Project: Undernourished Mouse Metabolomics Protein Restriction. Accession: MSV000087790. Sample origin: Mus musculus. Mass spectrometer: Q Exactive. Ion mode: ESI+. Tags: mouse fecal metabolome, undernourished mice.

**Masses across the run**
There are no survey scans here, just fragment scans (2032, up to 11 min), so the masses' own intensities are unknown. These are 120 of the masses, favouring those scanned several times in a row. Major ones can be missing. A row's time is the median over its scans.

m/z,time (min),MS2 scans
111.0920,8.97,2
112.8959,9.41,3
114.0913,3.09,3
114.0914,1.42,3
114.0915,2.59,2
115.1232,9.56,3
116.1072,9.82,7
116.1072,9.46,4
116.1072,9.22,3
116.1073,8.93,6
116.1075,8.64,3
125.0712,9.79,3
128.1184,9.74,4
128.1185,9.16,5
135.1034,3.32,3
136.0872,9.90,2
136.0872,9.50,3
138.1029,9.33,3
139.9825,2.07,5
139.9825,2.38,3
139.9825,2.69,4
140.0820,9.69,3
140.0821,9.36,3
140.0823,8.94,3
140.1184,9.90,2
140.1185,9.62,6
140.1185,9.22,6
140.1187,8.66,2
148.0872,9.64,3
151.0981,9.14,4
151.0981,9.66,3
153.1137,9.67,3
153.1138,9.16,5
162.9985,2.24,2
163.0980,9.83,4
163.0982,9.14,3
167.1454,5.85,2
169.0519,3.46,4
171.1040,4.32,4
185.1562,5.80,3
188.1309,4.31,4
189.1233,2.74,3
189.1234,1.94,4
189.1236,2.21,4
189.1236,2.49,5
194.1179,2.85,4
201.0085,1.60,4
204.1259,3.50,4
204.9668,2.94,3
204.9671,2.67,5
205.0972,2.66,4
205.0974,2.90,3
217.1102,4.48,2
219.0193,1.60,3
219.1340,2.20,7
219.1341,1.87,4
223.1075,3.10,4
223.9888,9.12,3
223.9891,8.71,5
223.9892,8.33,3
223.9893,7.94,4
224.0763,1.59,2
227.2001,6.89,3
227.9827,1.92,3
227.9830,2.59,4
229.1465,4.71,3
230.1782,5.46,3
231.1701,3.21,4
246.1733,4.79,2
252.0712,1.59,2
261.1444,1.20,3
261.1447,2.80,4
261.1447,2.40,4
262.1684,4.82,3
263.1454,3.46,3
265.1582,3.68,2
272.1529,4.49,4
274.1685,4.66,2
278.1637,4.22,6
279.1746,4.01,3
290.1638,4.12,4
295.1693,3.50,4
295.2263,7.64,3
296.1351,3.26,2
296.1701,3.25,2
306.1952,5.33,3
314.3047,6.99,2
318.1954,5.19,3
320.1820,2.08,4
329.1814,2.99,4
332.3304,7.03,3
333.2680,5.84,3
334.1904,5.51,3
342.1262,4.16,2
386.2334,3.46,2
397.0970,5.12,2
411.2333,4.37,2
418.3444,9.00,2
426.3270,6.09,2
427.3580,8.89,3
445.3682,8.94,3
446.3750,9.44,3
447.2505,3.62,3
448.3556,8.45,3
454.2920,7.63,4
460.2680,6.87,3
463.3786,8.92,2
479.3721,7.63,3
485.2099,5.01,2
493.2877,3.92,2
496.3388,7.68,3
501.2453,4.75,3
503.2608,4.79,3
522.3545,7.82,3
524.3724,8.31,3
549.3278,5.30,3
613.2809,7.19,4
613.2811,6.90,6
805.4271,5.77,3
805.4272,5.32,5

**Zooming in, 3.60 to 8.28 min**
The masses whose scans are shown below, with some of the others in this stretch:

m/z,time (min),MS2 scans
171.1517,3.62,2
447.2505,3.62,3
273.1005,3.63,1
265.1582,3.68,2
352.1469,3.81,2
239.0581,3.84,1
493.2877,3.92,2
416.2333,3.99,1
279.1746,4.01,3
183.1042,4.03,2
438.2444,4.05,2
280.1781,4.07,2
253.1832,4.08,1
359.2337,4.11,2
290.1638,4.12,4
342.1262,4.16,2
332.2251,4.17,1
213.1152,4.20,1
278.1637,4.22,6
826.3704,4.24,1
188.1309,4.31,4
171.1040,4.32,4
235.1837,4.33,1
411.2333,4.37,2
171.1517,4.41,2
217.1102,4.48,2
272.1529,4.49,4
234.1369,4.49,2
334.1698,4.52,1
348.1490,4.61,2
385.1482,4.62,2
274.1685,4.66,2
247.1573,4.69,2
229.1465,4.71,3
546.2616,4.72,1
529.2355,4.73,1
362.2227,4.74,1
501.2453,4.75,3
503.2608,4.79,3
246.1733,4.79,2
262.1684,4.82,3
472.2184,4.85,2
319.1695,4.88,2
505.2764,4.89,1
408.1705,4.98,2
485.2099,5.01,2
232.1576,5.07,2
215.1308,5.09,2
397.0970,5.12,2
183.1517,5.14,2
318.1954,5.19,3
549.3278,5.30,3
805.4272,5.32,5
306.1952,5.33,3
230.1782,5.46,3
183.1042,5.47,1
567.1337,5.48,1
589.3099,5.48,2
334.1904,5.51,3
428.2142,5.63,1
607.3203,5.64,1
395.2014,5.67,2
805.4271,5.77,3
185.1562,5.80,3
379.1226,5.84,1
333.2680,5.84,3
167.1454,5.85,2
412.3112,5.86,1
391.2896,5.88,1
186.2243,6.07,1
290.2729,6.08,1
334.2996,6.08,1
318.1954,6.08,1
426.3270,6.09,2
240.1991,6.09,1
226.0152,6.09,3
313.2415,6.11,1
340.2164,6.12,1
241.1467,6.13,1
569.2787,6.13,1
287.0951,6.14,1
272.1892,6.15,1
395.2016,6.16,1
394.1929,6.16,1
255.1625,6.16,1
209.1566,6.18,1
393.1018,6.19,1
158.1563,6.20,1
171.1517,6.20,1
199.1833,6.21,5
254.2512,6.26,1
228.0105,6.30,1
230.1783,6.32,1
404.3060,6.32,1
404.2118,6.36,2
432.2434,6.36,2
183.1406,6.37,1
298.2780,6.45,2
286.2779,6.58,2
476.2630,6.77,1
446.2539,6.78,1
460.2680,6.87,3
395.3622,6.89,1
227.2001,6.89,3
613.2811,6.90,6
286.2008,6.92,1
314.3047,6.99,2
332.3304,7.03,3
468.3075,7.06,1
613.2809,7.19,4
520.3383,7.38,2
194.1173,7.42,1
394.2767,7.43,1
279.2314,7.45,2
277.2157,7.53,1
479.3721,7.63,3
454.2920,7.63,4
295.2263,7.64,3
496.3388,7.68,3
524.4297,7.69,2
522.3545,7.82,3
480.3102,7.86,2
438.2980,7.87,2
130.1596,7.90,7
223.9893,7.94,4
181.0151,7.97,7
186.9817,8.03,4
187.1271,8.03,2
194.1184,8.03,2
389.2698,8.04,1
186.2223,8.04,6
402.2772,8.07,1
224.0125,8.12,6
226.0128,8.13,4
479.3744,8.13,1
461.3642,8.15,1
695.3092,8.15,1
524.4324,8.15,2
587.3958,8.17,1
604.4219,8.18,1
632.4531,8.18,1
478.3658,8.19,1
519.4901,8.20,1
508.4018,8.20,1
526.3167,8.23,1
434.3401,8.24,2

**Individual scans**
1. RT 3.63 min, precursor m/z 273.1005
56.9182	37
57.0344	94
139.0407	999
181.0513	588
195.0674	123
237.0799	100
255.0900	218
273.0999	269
Fragments: 255.0900 C11H16N2O3P+, 57.0344 C3H5O+. Formula C11H17N2O4P ([M+H]+), rings plus double bonds: 5. No structure assigned.

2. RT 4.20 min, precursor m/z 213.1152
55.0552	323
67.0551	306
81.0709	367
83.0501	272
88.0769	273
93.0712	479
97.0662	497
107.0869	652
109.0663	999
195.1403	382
By mass alone: 81.0709 C6H9+, 67.0551 C5H7+, 55.0552 C4H7+.

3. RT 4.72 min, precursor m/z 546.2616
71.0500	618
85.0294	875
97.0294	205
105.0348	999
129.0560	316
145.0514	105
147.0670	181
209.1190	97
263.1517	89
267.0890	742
By mass alone: 97.0294 C5H5O2+, 85.0294 C4H5O2+, 71.0500 C4H7O+.

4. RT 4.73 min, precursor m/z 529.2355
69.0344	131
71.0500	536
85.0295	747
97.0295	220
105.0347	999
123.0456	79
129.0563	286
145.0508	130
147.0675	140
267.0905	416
By mass alone: 97.0295 C5H5O2+, 85.0295 C4H5O2+, 71.0500 C4H7O+, 69.0344 C4H5O+.

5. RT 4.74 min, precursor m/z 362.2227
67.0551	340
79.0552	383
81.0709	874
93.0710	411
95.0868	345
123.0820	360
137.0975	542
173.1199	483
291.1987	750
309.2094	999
By mass alone: 93.0710 C7H9+, 81.0709 C6H9+, 79.0552 C6H7+, 67.0551 C5H7+. Formula candidates: C21H33NO2P+, score 0.12.

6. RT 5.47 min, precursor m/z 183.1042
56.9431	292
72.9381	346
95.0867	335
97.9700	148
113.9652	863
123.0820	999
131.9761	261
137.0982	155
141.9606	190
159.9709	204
Neutral losses: CH2O2 to 137.0982, C2H4O2 to 123.0820. By mass alone: 95.0867 C7H11+.

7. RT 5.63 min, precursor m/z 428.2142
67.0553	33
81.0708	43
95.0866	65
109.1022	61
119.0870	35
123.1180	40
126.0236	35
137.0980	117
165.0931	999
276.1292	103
Assigned ions: 165.0931 C7H17O2S+, 95.0866 C7H11+. The ion is C21H34NO6S+. Confidence 1.00. Class: Benzopyrans.

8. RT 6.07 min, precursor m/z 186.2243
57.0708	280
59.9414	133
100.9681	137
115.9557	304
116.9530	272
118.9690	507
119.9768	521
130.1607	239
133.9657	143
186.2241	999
Neutral losses: C4H8 to 130.1607. By mass alone: 57.0708 C4H9+.

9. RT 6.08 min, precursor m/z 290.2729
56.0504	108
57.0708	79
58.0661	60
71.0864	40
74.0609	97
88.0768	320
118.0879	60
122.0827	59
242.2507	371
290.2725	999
By mass alone: 88.0768 C4H10NO+, 74.0609 C3H8NO+, 58.0661 C3H8N+, 57.0708 C4H9+, 56.0504 C3H6N+.

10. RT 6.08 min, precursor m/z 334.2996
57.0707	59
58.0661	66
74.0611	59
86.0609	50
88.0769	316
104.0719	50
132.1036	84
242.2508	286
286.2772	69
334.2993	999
By mass alone: 88.0769 C4H10NO+, 86.0609 C4H8NO+, 74.0611 C3H8NO+, 58.0661 C3H8N+, 57.0707 C4H9+.

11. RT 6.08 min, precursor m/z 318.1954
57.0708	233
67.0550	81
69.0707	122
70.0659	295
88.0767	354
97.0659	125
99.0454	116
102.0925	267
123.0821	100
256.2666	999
By mass alone: 102.0925 C5H12NO+, 97.0659 C6H9O+, 88.0767 C4H10NO+, 70.0659 C4H8N+, 57.0708 C4H9+.

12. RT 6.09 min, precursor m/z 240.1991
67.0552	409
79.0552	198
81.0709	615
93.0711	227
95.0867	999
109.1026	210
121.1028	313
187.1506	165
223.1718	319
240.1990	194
Neutral losses: NH3 to 223.1718.

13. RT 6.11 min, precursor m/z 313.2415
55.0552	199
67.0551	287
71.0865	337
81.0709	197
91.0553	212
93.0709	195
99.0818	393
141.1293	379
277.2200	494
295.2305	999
Neutral losses: H2O to 295.2305, 2 H2O to 277.2200. By mass alone: 91.0553 C7H7+, 81.0709 C6H9+, 71.0865 C5H11+, 67.0551 C5H7+, 55.0552 C4H7+.

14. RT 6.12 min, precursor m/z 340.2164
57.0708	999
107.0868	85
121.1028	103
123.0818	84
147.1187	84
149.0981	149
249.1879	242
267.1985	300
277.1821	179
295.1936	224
Neutral losses: CH3NO to 295.1936. By mass alone: 57.0708 C4H9+.

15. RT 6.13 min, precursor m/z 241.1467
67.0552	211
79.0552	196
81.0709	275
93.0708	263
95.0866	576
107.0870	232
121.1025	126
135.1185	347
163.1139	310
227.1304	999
By mass alone: 95.0866 C7H11+, 93.0708 C7H9+, 81.0709 C6H9+, 79.0552 C6H7+, 67.0552 C5H7+.

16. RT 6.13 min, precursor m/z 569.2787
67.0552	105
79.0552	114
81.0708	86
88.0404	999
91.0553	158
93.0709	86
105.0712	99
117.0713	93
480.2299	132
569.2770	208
By mass alone: 91.0553 C7H7+, 88.0404 C3H6NO2+, 81.0708 C6H9+, 79.0552 C6H7+, 67.0552 C5H7+.

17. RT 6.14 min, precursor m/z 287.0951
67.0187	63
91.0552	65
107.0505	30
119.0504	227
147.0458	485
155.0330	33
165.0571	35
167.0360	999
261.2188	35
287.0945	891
By mass alone: 91.0552 C7H7+, 67.0187 C4H3O+.

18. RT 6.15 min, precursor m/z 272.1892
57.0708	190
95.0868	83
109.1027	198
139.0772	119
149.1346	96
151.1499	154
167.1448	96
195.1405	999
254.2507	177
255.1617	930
Neutral losses: NH3 to 255.1617. By mass alone: 57.0708 C4H9+.

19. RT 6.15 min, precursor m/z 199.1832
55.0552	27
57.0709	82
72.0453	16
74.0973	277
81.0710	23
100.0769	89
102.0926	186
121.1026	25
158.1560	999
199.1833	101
By mass alone: 74.0973 C4H12N+, 57.0709 C4H9+.

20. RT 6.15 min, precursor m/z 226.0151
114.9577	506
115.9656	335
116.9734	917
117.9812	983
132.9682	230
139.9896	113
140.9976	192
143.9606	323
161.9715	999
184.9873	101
Reads as inorganic or metal-containing ion. Confidence 0.80.

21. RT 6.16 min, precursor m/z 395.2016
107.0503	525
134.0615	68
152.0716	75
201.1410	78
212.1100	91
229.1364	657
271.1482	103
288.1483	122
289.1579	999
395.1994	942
Peaks explained: 289.1579 C13H25N2O3S+, 229.1364 C11H21N2OS+, 107.0503 C7H7O+. Ion formula probably C20H31N2O4S+. Confidence 0.73.

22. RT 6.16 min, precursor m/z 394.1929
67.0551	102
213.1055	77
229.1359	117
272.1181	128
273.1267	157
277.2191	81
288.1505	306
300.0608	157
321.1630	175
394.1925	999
Fragments: 321.1630 C25H21+, 288.1505 C19H18N3+, 273.1267 C20H17O+, 272.1181 C18H14N3+. [M+H-H2O]+ of C26H25N3O2; best candidate, uncertain: CCc1ccc(OCc2ccccc2C(=O)Nc2ccc3nc(C)cc(N)c3c2)cc1. Confidence 0.58.

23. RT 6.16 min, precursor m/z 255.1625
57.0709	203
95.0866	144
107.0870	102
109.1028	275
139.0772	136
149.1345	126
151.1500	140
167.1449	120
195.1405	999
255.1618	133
Neutral losses: C2H4O2 to 195.1405. By mass alone: 95.0866 C7H11+, 57.0709 C4H9+.

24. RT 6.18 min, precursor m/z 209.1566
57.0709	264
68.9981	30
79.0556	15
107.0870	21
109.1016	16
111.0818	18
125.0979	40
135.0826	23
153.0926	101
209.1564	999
No confident match or formula.

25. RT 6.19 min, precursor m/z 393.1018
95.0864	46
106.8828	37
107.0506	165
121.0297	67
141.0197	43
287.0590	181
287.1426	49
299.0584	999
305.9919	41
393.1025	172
Formula candidates: C19H19ClFN2O4+, score 0.38; C20H17N4O3S+, score 0.18.

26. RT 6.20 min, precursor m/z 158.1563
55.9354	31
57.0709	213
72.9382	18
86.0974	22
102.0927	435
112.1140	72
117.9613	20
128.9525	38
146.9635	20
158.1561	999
Neutral losses: C2H6O to 112.1140, C4H8 to 102.0927. By mass alone: 57.0709 C4H9+.

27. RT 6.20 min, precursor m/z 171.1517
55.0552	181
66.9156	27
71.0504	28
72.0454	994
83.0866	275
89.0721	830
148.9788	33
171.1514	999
By mass alone: 89.0721 C3H9N2O+, 83.0866 C6H11+, 72.0454 C3H6NO+, 55.0552 C4H7+.

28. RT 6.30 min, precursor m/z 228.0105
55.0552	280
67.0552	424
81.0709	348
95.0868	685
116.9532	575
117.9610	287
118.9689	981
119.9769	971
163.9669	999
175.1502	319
Reads as inorganic or metal-containing ion. Confidence 0.80.

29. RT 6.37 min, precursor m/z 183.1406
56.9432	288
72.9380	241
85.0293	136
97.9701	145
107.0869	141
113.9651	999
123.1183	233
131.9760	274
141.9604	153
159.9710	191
Neutral losses: C2H4O2 to 123.1183. Ion formula probably C11H19O2+. Some main peaks are unassigned, so the spectrum may be mixed.

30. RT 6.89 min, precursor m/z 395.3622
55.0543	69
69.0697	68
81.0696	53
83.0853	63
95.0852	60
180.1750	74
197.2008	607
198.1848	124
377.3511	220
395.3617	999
Fragments: 377.3511 C24H45N2O+, 198.1848 C12H24NO+, 197.2008 C12H25N2+. The ion is C24H47N2O2+. Confidence 0.99.

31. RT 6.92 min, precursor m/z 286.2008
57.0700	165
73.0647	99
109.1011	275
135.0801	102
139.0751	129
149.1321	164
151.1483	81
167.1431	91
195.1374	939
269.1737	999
Assigned product ions: 269.1737 C15H25O4+, 195.1374 C12H19O2+, 109.1011 C8H13+. The ion is C15H28NO4+. Confidence 1.00.

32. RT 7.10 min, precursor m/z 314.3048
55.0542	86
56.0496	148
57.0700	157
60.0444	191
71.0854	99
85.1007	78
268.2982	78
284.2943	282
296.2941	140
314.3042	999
Peaks explained: 284.2943 C18H38NO+, 60.0444 C2H6NO+, 57.0700 C4H9+. The ion is C19H40NO2+. Confidence 1.00.
Structure candidates for C19H39NO2 [M+H]+, most likely first: 10% 2-amino-1-hydroxynonadecan-3-one, CCCCCCCCCCCCCCCCC(=O)C(N)CO | 90% not listed

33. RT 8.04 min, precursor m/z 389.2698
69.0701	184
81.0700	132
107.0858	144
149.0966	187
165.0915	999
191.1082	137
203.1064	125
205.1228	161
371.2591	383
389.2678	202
Neutral losses: H2O to 371.2591. The ion is C24H37O4+. This scan alone may not settle the call. Confidence 0.97.

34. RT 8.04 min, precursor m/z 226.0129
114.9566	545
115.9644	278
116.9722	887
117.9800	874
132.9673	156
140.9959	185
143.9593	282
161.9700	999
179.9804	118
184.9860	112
Reads as inorganic or metal-containing ion. Confidence 0.80.

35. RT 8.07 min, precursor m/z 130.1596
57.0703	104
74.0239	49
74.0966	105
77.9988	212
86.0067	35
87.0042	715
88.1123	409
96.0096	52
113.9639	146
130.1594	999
Neutral losses: C3H6 to 88.1123, C4H8 to 74.0966. Fragment formulas: 88.1123 C5H14N+, 74.0966 C4H12N+, 57.0703 C4H9+. The ion is C8H20N+. Possibly formed in the source.

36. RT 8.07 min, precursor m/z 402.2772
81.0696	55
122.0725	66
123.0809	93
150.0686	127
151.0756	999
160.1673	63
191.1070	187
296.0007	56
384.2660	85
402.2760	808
Formula candidates: C21H41NO4P+, score 0.53. If right, neutral C21H40NO4P, [M+H]+. Under C21H41NO4P+: assigned product ions: 384.2660 C21H39NO3P+, 123.0809 C8H11O+, 81.0696 C6H9+.

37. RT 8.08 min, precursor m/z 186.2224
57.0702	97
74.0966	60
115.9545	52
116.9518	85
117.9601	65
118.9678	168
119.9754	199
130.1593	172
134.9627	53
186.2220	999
Neutral losses: C4H8 to 130.1593. Peaks explained: 130.1593 C8H20N+, 74.0966 C4H12N+, 57.0702 C4H9+. The ion is C12H28N+.

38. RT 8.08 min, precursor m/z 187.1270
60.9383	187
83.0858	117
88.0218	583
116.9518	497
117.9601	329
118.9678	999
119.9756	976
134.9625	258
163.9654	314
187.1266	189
Peaks explained: 88.0218 C3H6NS+, 83.0858 C6H11+. Ion formula probably C9H19N2S+. Some main peaks are unassigned, so the spectrum may be mixed.

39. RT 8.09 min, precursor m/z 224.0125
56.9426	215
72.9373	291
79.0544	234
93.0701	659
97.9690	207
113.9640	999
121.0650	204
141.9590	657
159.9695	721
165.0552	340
Reads as inorganic or metal-containing ion. Confidence 0.80.

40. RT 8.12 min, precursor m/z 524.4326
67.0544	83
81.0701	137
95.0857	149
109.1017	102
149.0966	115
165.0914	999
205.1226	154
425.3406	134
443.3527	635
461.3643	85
Ion C31H58NO5+, likely [M+NH4]+ of C31H54O5; structure open. Confidence 0.86. Class: Prenol lipids.

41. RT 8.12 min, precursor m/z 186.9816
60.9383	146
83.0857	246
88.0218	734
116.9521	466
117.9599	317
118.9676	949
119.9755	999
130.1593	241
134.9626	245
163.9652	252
Reads as inorganic or metal-containing ion. Confidence 0.80.

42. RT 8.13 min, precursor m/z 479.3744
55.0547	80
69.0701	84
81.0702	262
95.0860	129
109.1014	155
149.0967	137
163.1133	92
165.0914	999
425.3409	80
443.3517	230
Neutral losses: 2 H2O to 443.3517. Assigned ions: 165.0914 C10H13O2+, 81.0702 C6H9+. [M+H]+ of C29H50O5; a weak lead is Cc1c(C)c2c(c(C)c1O)CCC(C)(CCCC(C)CCCC(C)(O)CCC(O)C(C)(C)O)O2 or something close to it. Confidence 0.51. Class: Prenol lipids.
Structure candidates for C29H50O5 [M+H]+, most likely first: 12% Cc1c(C)c2c(c(C)c1O)CCC(C)(CCCC(C)CCCC(C)(O)CCC(O)C(C)(C)O)O2 | 6% CCC(O)C(O)CCC(C)(O)CCCC(C)CCCC1(C)CCc2c(C)c(O)c(C)c(C)c2O1 | 4% Cc1c(C)c2c(c(C)c1O)CCC(C)(CCCC(CO)CCCC(CO)CCCC(C)CO)O2 | 78% not listed

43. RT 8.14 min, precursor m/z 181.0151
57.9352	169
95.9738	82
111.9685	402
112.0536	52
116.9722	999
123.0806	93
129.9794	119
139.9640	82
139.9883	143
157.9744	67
Reads as inorganic or metal-containing ion. Confidence 0.80.

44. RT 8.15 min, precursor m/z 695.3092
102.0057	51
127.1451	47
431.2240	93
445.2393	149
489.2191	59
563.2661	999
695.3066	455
Neutral losses: C5H8O4 to 563.2661. Ion formula probably C39H43N4O8+. Confidence 0.65.
Structure candidates for C39H42N4O8 [M+H]+, most likely first: 25% C=Cc1c(C)c2cc3[nH]c(cc4nc(cc5nc(cc1[nH]2)C(C)=C5CCC(=O)OC1OC(CO)C(O)C1O)C(CCC(=O)O)=C4C)c(C)c3C=C | 4% C=CC1=C(C)C2=CC3=NC(=CC4=NC(=CC5=NC(=CC1=N2)C(C)=C5CC)C(C)=C4CCC(=O)O)C(CCC(=O)OC1OCC(O)C(O)C1O)=C3C (in silico) | 71% not listed

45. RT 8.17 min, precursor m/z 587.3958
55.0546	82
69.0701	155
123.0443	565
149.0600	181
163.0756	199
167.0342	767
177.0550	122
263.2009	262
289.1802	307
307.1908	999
Peaks explained: 307.1908 C18H27O4+, 289.1802 C18H25O3+, 167.0342 C8H7O4+, 123.0443 C7H7O2+. [M+H]+ of C35H54O7; a weak lead is Integracin B, CCCC(O)CCCCCCCc1cc(O)cc(O)c1C(=O)OC(CCC)CCCCCCCc1cc(O)cc(O)c1 or something close to it. Confidence 0.60. Class: Benzene and substituted derivatives.

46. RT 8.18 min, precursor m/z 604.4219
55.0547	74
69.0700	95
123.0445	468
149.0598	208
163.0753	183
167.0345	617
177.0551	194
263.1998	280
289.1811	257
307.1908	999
Comes out with scan 45, and the two masses fit one molecule, C35H54O7, as [M+H]+ there and [M+NH4]+ here. Fragments: 307.1908 C18H27O4+, 289.1811 C18H25O3+, 263.1998 C17H27O2+, 167.0345 C8H7O4+, 149.0598 C9H9O2+, 123.0445 C7H7O2+. [M+NH4]+ of C35H54O7; a weak lead is Integracin B, CCCC(O)CCCCCCCc1cc(O)cc(O)c1C(=O)OC(CCC)CCCCCCCc1cc(O)cc(O)c1 or something close to it. Confidence 0.65. Class: Benzene and substituted derivatives.

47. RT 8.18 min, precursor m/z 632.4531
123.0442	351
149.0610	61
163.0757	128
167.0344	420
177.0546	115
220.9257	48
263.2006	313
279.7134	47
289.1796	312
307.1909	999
Formula candidates: C37H62NO7+, score 0.55. Under C37H62NO7+: peaks explained: 307.1909 C18H27O4+, 263.2006 C17H27O2+, 167.0344 C8H7O4+, 123.0442 C7H7O2+.

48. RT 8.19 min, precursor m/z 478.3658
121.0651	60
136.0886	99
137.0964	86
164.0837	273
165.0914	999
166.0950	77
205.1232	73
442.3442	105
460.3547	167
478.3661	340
Neutral losses: H2O to 460.3547, 2 H2O to 442.3442. Ion formula probably C25H53NO5P+. This ion alone may not settle the call. Confidence 0.72.

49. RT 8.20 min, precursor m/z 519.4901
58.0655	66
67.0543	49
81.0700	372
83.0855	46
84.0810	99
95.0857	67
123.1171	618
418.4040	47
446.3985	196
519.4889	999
Ion C33H63N2O2+, likely [M+H]+ of C33H62N2O2; structure open. This scan alone may not settle the call. Confidence 0.84.
Structure candidates for C33H62N2O2 [M+H]+, most likely first: 16% CCCCCCCCCCCCCCCCCCCCC1CC(=O)N(C2CC(C)(C)NC(C)(C)C2)C1=O (in silico) | 4% CCCCCCCCCCC1(CCCCCCCCCC)CC(=O)N(C2CC(C)(C)NC(C)(C)C2)C1=O | 80% not listed

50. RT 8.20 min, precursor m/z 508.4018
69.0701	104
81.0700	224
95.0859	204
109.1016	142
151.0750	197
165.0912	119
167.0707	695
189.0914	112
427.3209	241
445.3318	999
Fragments: 445.3318 C28H45O4+, 427.3209 C28H43O3+, 167.0707 C9H11O3+, 151.0750 C9H11O2+, 95.0859 C7H11+, 81.0700 C6H9+. Ion C30H54NO5+, likely [M+NH4]+ of C30H50O5; structure open. Confidence 0.84.

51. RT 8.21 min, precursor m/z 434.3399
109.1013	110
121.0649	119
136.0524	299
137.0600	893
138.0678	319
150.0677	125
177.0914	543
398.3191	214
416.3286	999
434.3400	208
Neutral losses: H2O to 416.3286, 2 H2O to 398.3191. Formula candidates: C25H44N3O3+, score 0.65. If right, neutral C25H43N3O3, [M+H]+. Under C25H44N3O3+: fragments: 416.3286 C25H42N3O2+, 398.3191 C25H40N3O+, 177.0914 C11H13O2+, 137.0600 C8H9O2+, 121.0649 C8H9O+, 109.1013 C8H13+.

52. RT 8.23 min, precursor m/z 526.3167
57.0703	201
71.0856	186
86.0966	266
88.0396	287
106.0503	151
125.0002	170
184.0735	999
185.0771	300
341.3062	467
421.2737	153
Assigned product ions: 341.3062 C21H41O3+, 184.0735 C5H15NO4P+, 88.0396 C3H6NO2+. Tentatively the lipid LPS 18:0 (C24H48NO9P, [M+H]+). Confidence 0.54.

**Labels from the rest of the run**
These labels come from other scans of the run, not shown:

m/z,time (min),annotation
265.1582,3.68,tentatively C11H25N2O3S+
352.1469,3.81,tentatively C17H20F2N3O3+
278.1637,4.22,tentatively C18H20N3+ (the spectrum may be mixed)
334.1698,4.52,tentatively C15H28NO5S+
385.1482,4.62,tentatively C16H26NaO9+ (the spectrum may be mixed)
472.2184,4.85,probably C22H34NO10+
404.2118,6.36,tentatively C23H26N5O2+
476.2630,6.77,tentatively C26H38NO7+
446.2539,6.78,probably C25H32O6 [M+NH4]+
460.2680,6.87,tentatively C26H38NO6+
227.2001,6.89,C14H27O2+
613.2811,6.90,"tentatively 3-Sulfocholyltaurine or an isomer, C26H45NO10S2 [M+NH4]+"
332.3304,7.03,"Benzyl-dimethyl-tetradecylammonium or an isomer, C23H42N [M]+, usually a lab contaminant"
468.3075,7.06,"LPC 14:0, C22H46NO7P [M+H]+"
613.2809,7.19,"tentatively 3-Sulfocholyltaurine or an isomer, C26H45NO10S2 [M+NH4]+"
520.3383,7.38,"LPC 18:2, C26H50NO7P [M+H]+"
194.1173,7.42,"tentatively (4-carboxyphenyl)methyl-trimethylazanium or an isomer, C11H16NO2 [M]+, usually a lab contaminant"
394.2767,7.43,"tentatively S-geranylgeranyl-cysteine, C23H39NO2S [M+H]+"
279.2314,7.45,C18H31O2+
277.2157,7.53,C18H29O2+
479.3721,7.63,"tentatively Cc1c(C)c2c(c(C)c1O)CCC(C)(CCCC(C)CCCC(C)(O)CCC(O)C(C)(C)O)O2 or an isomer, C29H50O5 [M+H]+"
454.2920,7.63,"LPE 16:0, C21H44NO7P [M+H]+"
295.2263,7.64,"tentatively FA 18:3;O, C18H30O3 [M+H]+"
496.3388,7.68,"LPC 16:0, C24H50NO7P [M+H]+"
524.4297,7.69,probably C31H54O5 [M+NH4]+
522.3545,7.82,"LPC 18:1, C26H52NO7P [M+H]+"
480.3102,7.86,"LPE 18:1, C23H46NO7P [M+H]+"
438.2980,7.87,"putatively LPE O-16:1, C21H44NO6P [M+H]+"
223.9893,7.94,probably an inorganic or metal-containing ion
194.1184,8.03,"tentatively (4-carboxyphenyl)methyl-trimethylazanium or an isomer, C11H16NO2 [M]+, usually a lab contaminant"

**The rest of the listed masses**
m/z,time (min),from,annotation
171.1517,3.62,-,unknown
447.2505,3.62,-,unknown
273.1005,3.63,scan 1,probably C11H17N2O4P [M+H]+
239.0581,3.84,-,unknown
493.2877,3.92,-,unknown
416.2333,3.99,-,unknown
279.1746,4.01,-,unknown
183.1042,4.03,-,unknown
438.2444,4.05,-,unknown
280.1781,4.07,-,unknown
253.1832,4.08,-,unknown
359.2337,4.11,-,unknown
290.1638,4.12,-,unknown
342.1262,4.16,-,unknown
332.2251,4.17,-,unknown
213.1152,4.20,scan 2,unknown
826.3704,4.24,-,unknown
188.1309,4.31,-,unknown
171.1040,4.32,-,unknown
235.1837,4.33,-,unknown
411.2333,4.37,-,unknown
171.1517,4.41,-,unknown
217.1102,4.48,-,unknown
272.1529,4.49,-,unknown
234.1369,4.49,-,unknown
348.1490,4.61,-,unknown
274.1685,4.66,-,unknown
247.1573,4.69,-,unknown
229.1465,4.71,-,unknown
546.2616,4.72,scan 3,unknown
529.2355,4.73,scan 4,unknown
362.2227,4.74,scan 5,unknown
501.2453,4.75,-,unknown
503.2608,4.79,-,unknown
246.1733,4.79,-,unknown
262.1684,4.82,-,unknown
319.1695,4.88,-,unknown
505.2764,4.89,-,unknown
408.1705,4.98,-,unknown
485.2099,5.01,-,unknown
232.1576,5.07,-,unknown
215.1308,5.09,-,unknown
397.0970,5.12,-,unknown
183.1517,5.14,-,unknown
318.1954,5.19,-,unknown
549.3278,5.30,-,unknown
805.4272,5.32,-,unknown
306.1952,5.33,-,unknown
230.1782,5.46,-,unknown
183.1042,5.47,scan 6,unknown
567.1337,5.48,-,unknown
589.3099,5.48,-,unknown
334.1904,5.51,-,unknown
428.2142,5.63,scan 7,C21H34NO6S+
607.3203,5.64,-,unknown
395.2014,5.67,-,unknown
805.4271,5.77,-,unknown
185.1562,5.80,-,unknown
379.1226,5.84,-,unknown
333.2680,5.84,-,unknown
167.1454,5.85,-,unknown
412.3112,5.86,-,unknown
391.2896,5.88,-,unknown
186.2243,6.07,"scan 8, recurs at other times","unknown (perhaps background, or a peak's tail)"
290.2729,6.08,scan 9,unknown
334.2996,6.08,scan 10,unknown
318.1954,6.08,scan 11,unknown
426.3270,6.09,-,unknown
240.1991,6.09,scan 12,unknown
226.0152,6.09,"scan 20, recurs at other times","probably an inorganic or metal-containing ion (perhaps background, or a peak's tail)"
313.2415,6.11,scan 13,unknown
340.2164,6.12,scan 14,unknown
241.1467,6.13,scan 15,unknown
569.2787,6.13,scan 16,unknown
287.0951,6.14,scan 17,unknown
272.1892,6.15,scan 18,unknown
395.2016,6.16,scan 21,tentatively C20H31N2O4S+
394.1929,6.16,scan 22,"tentatively CCc1ccc(OCc2ccccc2C(=O)Nc2ccc3nc(C)cc(N)c3c2)cc1, C26H25N3O2 [M+H-H2O]+"
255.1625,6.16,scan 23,unknown
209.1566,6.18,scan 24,unknown
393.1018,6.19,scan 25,unknown
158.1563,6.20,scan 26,unknown
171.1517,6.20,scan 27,unknown
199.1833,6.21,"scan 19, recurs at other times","unknown (perhaps background, or a peak's tail)"
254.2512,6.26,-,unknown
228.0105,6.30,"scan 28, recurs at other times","probably an inorganic or metal-containing ion (perhaps background, or a peak's tail)"
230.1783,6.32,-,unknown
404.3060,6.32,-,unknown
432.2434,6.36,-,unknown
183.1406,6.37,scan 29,tentatively C11H19O2+ (the spectrum may be mixed)
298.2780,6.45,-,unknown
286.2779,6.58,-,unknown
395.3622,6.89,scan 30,C24H47N2O2+
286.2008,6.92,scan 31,C15H28NO4+
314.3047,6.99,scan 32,C19H40NO2+
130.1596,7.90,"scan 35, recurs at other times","probably C8H20N+ (perhaps background, or a peak's tail)"
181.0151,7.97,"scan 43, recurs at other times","probably an inorganic or metal-containing ion (perhaps background, or a peak's tail)"
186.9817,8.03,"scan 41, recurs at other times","probably an inorganic or metal-containing ion (perhaps background, or a peak's tail)"
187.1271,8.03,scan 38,tentatively C9H19N2S+ (the spectrum may be mixed)
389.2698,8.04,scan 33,probably C24H37O4+
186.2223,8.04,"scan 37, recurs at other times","probably C12H28N+ (perhaps background, or a peak's tail)"
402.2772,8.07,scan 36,unknown
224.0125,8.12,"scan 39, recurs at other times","probably an inorganic or metal-containing ion (perhaps background, or a peak's tail)"
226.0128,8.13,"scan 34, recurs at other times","probably an inorganic or metal-containing ion (perhaps background, or a peak's tail)"
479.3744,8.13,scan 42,"tentatively Cc1c(C)c2c(c(C)c1O)CCC(C)(CCCC(C)CCCC(C)(O)CCC(O)C(C)(C)O)O2 or an isomer, C29H50O5 [M+H]+"
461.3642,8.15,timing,probably [M+H-H2O]+ of the molecule that gives 479.3744 (C29H50O5)
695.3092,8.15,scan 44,tentatively C39H43N4O8+
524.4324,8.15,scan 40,probably C31H54O5 [M+NH4]+
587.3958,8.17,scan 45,"tentatively Integracin B or an isomer, C35H54O7 [M+H]+"
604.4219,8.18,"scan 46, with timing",probably [M+NH4]+ of the molecule that gives 587.3958 (tentatively Integracin B or an isomer)
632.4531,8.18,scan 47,unknown
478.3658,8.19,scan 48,tentatively C25H53NO5P+
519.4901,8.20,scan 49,probably C33H62N2O2 [M+H]+
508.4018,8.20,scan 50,probably C30H50O5 [M+NH4]+
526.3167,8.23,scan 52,"tentatively LPS 18:0, C24H48NO9P [M+H]+"
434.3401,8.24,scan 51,unknown

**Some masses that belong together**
- At 8.13 min, 2 masses probably come from one molecule, tentatively Cc1c(C)c2c(c(C)c1O)CCC(C)(CCCC(C)CCCC(C)(O)CCC(O)C(C)(C)O)O2 or an isomer (C29H50O5): 479.3744 [M+H]+ and 461.3642 [M+H-H2O]+.
- At 8.17 min, 2 masses probably come from one molecule, tentatively Integracin B or an isomer (C35H54O7): 587.3958 [M+H]+ and 604.4219 [M+NH4]+.